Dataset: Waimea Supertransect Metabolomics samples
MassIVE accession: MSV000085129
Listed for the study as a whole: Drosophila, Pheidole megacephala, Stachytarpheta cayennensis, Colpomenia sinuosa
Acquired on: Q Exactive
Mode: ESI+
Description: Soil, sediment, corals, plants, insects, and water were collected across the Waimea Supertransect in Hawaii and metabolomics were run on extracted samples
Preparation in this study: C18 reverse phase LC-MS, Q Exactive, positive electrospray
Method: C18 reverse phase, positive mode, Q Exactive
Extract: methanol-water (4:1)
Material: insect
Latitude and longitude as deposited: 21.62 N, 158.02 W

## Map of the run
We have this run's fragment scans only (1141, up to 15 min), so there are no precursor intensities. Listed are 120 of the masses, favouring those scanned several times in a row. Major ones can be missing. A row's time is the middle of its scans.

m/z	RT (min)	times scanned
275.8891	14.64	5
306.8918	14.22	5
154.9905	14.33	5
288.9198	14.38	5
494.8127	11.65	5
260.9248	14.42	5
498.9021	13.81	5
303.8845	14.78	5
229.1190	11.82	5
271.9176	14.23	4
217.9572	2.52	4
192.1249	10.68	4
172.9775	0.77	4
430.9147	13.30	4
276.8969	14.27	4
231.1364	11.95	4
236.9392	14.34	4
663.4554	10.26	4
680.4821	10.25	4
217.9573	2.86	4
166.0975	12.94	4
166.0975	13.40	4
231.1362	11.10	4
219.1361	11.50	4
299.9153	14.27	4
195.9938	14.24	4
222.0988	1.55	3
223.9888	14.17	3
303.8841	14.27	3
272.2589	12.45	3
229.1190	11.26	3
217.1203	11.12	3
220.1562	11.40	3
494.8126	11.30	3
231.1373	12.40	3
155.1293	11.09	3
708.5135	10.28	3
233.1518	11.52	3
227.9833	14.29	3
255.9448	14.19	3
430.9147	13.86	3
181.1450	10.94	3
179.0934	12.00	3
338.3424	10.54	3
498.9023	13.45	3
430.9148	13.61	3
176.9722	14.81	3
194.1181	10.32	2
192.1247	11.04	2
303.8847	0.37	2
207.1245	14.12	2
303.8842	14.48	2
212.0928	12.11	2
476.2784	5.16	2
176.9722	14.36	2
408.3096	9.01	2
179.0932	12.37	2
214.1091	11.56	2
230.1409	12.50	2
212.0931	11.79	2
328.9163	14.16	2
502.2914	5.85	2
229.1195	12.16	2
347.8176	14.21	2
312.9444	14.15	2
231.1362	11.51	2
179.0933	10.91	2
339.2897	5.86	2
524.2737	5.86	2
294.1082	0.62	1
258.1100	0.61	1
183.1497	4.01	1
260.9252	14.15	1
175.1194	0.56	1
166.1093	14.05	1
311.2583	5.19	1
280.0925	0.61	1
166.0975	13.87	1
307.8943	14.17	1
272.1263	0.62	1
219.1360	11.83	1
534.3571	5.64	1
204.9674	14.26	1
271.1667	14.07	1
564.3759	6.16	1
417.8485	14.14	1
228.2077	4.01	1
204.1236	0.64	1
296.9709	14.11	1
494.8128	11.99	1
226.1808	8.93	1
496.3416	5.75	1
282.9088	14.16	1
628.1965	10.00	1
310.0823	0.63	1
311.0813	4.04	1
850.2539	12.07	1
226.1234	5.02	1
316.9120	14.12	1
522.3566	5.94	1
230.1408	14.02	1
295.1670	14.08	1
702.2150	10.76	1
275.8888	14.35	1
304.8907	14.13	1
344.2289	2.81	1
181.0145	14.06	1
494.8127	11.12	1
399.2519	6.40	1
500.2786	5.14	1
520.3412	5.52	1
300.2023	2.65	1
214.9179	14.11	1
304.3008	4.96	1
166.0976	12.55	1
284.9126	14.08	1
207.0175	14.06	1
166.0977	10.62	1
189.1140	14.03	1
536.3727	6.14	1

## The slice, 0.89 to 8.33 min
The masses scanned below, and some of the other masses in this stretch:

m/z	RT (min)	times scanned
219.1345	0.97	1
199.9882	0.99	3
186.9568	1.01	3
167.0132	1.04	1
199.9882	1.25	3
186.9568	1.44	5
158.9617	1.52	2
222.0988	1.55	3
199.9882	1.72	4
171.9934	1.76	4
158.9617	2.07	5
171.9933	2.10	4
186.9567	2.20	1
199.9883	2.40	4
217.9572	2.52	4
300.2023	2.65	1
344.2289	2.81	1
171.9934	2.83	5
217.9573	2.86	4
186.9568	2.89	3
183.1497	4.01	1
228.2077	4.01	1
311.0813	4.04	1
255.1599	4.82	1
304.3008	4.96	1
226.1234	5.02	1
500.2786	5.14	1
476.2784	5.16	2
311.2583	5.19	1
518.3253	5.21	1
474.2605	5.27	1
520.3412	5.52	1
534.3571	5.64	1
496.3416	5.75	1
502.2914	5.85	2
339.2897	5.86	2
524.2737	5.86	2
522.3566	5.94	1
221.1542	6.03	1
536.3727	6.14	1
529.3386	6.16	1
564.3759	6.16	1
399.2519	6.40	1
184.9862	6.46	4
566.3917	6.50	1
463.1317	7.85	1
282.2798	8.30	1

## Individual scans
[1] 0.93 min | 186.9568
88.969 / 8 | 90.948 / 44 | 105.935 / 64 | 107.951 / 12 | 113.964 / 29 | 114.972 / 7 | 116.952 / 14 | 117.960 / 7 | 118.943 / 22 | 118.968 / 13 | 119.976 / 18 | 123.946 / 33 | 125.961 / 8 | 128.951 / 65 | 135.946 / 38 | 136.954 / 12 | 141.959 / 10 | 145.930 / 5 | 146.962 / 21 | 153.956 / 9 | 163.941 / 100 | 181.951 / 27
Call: Reads as inorganic or metal-containing ion.

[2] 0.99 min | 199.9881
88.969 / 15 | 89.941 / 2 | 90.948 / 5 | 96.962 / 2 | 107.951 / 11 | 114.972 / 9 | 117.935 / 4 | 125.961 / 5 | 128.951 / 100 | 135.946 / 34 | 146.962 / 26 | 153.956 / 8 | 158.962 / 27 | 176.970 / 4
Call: Reads as inorganic or metal-containing ion.

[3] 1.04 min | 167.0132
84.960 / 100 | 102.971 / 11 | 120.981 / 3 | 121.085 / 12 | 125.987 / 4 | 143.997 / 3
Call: Reads as inorganic or metal-containing ion.

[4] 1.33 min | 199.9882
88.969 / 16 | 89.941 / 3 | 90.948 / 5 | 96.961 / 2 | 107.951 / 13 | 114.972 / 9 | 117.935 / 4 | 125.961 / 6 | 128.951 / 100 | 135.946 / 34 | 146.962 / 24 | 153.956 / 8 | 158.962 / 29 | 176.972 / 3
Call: Reads as inorganic or metal-containing ion.

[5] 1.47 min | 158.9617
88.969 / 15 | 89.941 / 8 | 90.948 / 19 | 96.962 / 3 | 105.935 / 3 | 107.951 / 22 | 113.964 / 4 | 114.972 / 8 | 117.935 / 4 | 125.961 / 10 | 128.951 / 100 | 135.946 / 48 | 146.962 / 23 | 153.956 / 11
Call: Reads as salt cluster ion.

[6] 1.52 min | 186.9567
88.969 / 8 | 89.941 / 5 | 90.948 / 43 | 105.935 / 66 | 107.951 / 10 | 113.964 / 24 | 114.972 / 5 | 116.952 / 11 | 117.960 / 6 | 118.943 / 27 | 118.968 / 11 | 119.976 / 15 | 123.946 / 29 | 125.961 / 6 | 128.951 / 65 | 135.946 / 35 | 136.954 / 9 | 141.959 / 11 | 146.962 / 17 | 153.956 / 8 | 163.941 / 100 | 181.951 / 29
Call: Reads as inorganic or metal-containing ion.

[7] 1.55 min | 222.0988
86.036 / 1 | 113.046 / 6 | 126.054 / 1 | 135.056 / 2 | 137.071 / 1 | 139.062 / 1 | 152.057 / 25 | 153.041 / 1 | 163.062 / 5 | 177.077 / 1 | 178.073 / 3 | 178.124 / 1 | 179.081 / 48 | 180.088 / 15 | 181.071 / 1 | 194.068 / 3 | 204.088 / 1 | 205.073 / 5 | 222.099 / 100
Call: Likely 6-Acetylhomopterin, CC(=O)C1=Nc2c(nc(N)[nH]c2=O)NCC1 (C9H11N5O2, [M+H]+).
Chance of each structure for C9H11N5O2 [M+H]+: 6-Acetylhomopterin, CC(=O)C1=Nc2c(nc(N)[nH]c2=O)NCC1, p=72%; other, p=28%
Peak formulas, by exact mass: m/z 135.056 C7H7N2O+ (loss of C2H5N3O); m/z 152.057 C5H6N5O+ (loss of C4H6O); m/z 163.062 C7H7N4O+ (loss of C2H5NO); m/z 178.073 C7H8N5O+ (loss of C2H4O); m/z 179.081 C7H9N5O+•; m/z 180.088 C7H10N5O+ (loss of C2H2O); m/z 194.068 C7H8N5O2+ (loss of C2H4); m/z 205.073 C9H9N4O2+ (loss of NH3); m/z 222.099 C9H12N5O2+ (precursor)

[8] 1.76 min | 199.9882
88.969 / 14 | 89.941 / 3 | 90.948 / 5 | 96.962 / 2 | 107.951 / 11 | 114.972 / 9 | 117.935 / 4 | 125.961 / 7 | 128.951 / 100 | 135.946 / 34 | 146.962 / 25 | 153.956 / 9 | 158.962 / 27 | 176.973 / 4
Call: Reads as inorganic or metal-containing ion.

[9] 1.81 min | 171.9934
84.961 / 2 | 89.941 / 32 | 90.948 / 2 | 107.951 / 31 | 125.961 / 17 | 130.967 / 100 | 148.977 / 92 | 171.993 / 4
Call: Reads as inorganic or metal-containing ion.

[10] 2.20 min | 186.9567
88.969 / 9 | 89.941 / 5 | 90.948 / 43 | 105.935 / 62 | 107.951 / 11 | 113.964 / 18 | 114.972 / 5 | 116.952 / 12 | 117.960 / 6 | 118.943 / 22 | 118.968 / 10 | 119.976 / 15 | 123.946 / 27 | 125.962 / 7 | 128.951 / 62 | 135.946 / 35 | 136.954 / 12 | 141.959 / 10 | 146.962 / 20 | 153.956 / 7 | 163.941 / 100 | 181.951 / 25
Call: Reads as inorganic or metal-containing ion.

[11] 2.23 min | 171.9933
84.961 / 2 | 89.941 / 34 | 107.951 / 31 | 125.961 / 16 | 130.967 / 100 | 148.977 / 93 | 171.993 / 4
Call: Reads as inorganic or metal-containing ion.

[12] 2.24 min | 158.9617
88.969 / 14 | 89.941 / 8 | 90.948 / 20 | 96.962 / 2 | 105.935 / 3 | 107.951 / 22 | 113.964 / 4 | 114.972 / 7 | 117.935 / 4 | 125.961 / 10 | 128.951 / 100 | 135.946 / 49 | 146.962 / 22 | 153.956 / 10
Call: Reads as salt cluster ion.

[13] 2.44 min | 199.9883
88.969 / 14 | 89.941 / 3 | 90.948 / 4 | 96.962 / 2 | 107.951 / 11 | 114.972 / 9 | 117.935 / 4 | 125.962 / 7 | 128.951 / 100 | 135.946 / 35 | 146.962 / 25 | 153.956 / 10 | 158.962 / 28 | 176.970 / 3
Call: Reads as inorganic or metal-containing ion.

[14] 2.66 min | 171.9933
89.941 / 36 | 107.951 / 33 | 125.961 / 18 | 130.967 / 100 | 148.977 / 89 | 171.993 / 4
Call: Reads as inorganic or metal-containing ion.

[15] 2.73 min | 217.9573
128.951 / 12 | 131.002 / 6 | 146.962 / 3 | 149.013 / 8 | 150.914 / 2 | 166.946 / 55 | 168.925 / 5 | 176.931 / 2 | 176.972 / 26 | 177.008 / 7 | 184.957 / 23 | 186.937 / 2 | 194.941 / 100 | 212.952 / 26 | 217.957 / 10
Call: Reads as inorganic or metal-containing ion.

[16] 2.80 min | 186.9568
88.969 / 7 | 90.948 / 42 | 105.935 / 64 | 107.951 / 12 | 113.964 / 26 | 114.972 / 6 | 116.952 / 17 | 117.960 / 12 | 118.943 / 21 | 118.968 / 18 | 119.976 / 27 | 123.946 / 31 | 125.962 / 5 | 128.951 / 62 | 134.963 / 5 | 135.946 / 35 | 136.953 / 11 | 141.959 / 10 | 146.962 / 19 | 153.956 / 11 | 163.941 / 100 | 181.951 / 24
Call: Reads as inorganic or metal-containing ion.

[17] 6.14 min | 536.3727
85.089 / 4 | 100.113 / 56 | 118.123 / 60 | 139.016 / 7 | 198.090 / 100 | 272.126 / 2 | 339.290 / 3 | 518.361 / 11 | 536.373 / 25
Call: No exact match. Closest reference: LPC 18:1 ([M]+ 522.3554), shifted by +14.0157 (+CH2). That gives C27H55NO7P+. Reads as one more CH2 (methylated form or homolog).
Peak formulas, by exact mass: m/z 100.113 C6H14N+; m/z 118.123 C6H16NO+; m/z 139.016 C3H8O4P+; m/z 198.090 C6H17NO4P+; m/z 339.290 C21H39O3+; m/z 518.361 C27H53NO6P+ (loss of H2O); m/z 536.373 C27H55NO7P+ (precursor)

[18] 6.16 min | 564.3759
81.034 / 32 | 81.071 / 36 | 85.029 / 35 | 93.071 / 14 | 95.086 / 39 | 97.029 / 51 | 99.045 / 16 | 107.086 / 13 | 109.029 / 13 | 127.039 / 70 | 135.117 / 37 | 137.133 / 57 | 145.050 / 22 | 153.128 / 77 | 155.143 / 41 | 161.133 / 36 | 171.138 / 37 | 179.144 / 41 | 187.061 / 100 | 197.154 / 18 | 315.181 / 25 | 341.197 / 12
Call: Ion C28H54NO10+, likely [M+NH4]+ of C28H50O10; structure open.
Peak formulas, by exact mass: m/z 81.034 C5H5O+; m/z 81.071 C6H9+; m/z 85.029 C4H5O2+; m/z 93.071 C7H9+; m/z 95.086 C7H11+; m/z 97.029 C5H5O2+; m/z 99.045 C5H7O2+; m/z 107.086 C8H11+; m/z 109.029 C6H5O2+; m/z 127.039 C6H7O3+; m/z 135.117 C10H15+; m/z 137.133 C10H17+; m/z 145.050 C6H9O4+; m/z 153.128 C10H17O+; m/z 155.143 C10H19O+; m/z 161.133 C12H17+; m/z 171.138 C10H19O2+; m/z 179.144 C12H19O+; m/z 187.061 C8H11O5+; m/z 197.154 C12H21O2+; m/z 315.181 C16H27O6+

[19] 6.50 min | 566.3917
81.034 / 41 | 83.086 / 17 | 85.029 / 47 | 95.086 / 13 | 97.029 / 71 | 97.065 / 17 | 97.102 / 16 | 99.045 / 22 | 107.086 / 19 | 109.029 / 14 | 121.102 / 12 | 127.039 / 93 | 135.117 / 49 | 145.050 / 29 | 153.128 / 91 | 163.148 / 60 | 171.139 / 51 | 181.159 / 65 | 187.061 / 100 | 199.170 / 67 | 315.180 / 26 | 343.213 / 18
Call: Best ion formula, uncertain: C28H56NO10+.
Peak formulas, by exact mass: m/z 81.034 C5H5O+; m/z 83.086 C6H11+; m/z 85.029 C4H5O2+; m/z 95.086 C7H11+; m/z 97.029 C5H5O2+; m/z 97.065 C6H9O+; m/z 97.102 C7H13+; m/z 99.045 C5H7O2+; m/z 107.086 C8H11+; m/z 109.029 C6H5O2+; m/z 121.102 C9H13+; m/z 127.039 C6H7O3+; m/z 135.117 C10H15+; m/z 145.050 C6H9O4+; m/z 153.128 C10H17O+; m/z 163.148 C12H19+; m/z 171.139 C10H19O2+; m/z 181.159 C12H21O+; m/z 187.061 C8H11O5+; m/z 199.170 C12H23O2+

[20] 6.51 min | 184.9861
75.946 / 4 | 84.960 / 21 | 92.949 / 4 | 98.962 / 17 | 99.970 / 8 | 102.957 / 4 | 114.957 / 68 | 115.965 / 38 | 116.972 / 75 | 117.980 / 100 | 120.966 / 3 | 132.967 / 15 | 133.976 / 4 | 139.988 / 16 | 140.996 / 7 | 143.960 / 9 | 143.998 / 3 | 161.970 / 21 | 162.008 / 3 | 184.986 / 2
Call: Reads as inorganic or metal-containing ion.

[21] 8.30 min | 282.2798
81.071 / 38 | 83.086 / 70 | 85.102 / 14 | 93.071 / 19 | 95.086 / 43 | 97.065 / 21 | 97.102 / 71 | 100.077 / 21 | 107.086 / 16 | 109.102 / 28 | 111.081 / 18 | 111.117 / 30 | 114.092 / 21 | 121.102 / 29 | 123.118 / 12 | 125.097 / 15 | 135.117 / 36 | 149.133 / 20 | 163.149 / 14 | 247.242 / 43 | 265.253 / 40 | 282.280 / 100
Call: Tentatively the lipid FA 18:1 amide (C18H35NO, [M+H]+).
Peak formulas, by exact mass: m/z 81.071 C6H9+; m/z 83.086 C6H11+; m/z 85.102 C6H13+; m/z 93.071 C7H9+; m/z 95.086 C7H11+; m/z 97.065 C6H9O+; m/z 97.102 C7H13+; m/z 100.077 C5H10NO+; m/z 107.086 C8H11+; m/z 109.102 C8H13+; m/z 111.081 C7H11O+; m/z 111.117 C8H15+; m/z 114.092 C6H12NO+; m/z 121.102 C9H13+; m/z 123.118 C9H15+; m/z 125.097 C8H13O+; m/z 135.117 C10H15+; m/z 149.133 C11H17+; m/z 265.253 C18H33O+ (loss of NH3); m/z 282.280 C18H36NO+ (precursor)

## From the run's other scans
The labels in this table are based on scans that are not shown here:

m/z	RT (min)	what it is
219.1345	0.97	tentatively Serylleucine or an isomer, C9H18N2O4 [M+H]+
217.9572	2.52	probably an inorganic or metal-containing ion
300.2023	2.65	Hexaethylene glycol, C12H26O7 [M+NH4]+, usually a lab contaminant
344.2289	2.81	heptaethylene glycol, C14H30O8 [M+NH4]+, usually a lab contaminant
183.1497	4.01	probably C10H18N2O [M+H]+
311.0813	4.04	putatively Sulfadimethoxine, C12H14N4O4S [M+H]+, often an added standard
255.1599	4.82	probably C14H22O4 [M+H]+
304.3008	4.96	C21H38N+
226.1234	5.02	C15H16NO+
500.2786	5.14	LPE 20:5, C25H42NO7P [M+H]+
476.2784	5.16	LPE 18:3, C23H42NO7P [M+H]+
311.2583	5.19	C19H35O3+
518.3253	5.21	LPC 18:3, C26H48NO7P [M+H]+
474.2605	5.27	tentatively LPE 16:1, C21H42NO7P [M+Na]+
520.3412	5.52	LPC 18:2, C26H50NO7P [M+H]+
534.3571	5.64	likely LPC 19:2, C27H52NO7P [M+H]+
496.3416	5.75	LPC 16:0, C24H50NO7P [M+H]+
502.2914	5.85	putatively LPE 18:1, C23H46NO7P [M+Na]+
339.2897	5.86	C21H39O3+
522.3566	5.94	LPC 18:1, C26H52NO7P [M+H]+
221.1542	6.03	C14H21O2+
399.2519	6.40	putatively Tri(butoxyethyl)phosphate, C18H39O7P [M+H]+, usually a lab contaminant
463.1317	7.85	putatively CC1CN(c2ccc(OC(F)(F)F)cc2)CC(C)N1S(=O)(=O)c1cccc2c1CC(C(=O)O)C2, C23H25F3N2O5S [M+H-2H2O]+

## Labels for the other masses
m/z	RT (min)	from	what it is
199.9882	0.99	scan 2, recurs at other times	probably an inorganic or metal-containing ion (perhaps background, or a peak's tail)
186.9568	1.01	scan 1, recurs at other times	probably an inorganic or metal-containing ion (perhaps background, or a peak's tail)
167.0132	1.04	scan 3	probably an inorganic or metal-containing ion
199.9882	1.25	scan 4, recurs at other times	probably an inorganic or metal-containing ion (perhaps background, or a peak's tail)
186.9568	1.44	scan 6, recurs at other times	probably an inorganic or metal-containing ion (perhaps background, or a peak's tail)
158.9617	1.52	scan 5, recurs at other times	probably a salt cluster ion (perhaps background, or a peak's tail)
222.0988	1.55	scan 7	likely 6-Acetylhomopterin, C9H11N5O2 [M+H]+
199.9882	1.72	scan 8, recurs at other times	probably an inorganic or metal-containing ion (perhaps background, or a peak's tail)
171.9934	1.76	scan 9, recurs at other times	probably an inorganic or metal-containing ion (perhaps background, or a peak's tail)
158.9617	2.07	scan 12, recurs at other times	probably a salt cluster ion (perhaps background, or a peak's tail)
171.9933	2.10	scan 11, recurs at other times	probably an inorganic or metal-containing ion (perhaps background, or a peak's tail)
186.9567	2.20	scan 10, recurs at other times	probably an inorganic or metal-containing ion (perhaps background, or a peak's tail)
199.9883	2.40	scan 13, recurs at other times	probably an inorganic or metal-containing ion (perhaps background, or a peak's tail)
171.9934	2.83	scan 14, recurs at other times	probably an inorganic or metal-containing ion (perhaps background, or a peak's tail)
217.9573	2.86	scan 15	probably an inorganic or metal-containing ion
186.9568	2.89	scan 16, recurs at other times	probably an inorganic or metal-containing ion (perhaps background, or a peak's tail)
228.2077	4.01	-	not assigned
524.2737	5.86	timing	probably [M+2Na-H]+ of the molecule that gives 502.2914 (putatively LPE 18:1)
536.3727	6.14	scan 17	C27H55NO7P+
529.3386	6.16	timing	probably [M+H-H2O]+ of the molecule that gives 564.3759 (C28H50O10)
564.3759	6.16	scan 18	probably C28H50O10 [M+NH4]+
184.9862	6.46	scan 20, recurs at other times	probably an inorganic or metal-containing ion (perhaps background, or a peak's tail)
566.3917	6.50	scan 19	tentatively C28H56NO10+
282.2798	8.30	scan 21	tentatively FA 18:1 amide, C18H35NO [M+H]+, usually a lab contaminant

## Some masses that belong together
- At 5.85 min, 2 masses probably come from one molecule, putatively LPE 18:1 (C23H46NO7P): 502.2914 [M+Na]+ and 524.2737 [M+2Na-H]+.
- At 6.16 min, 2 masses probably come from one molecule, C28H50O10: 564.3759 [M+NH4]+ and 529.3386 [M+H-H2O]+.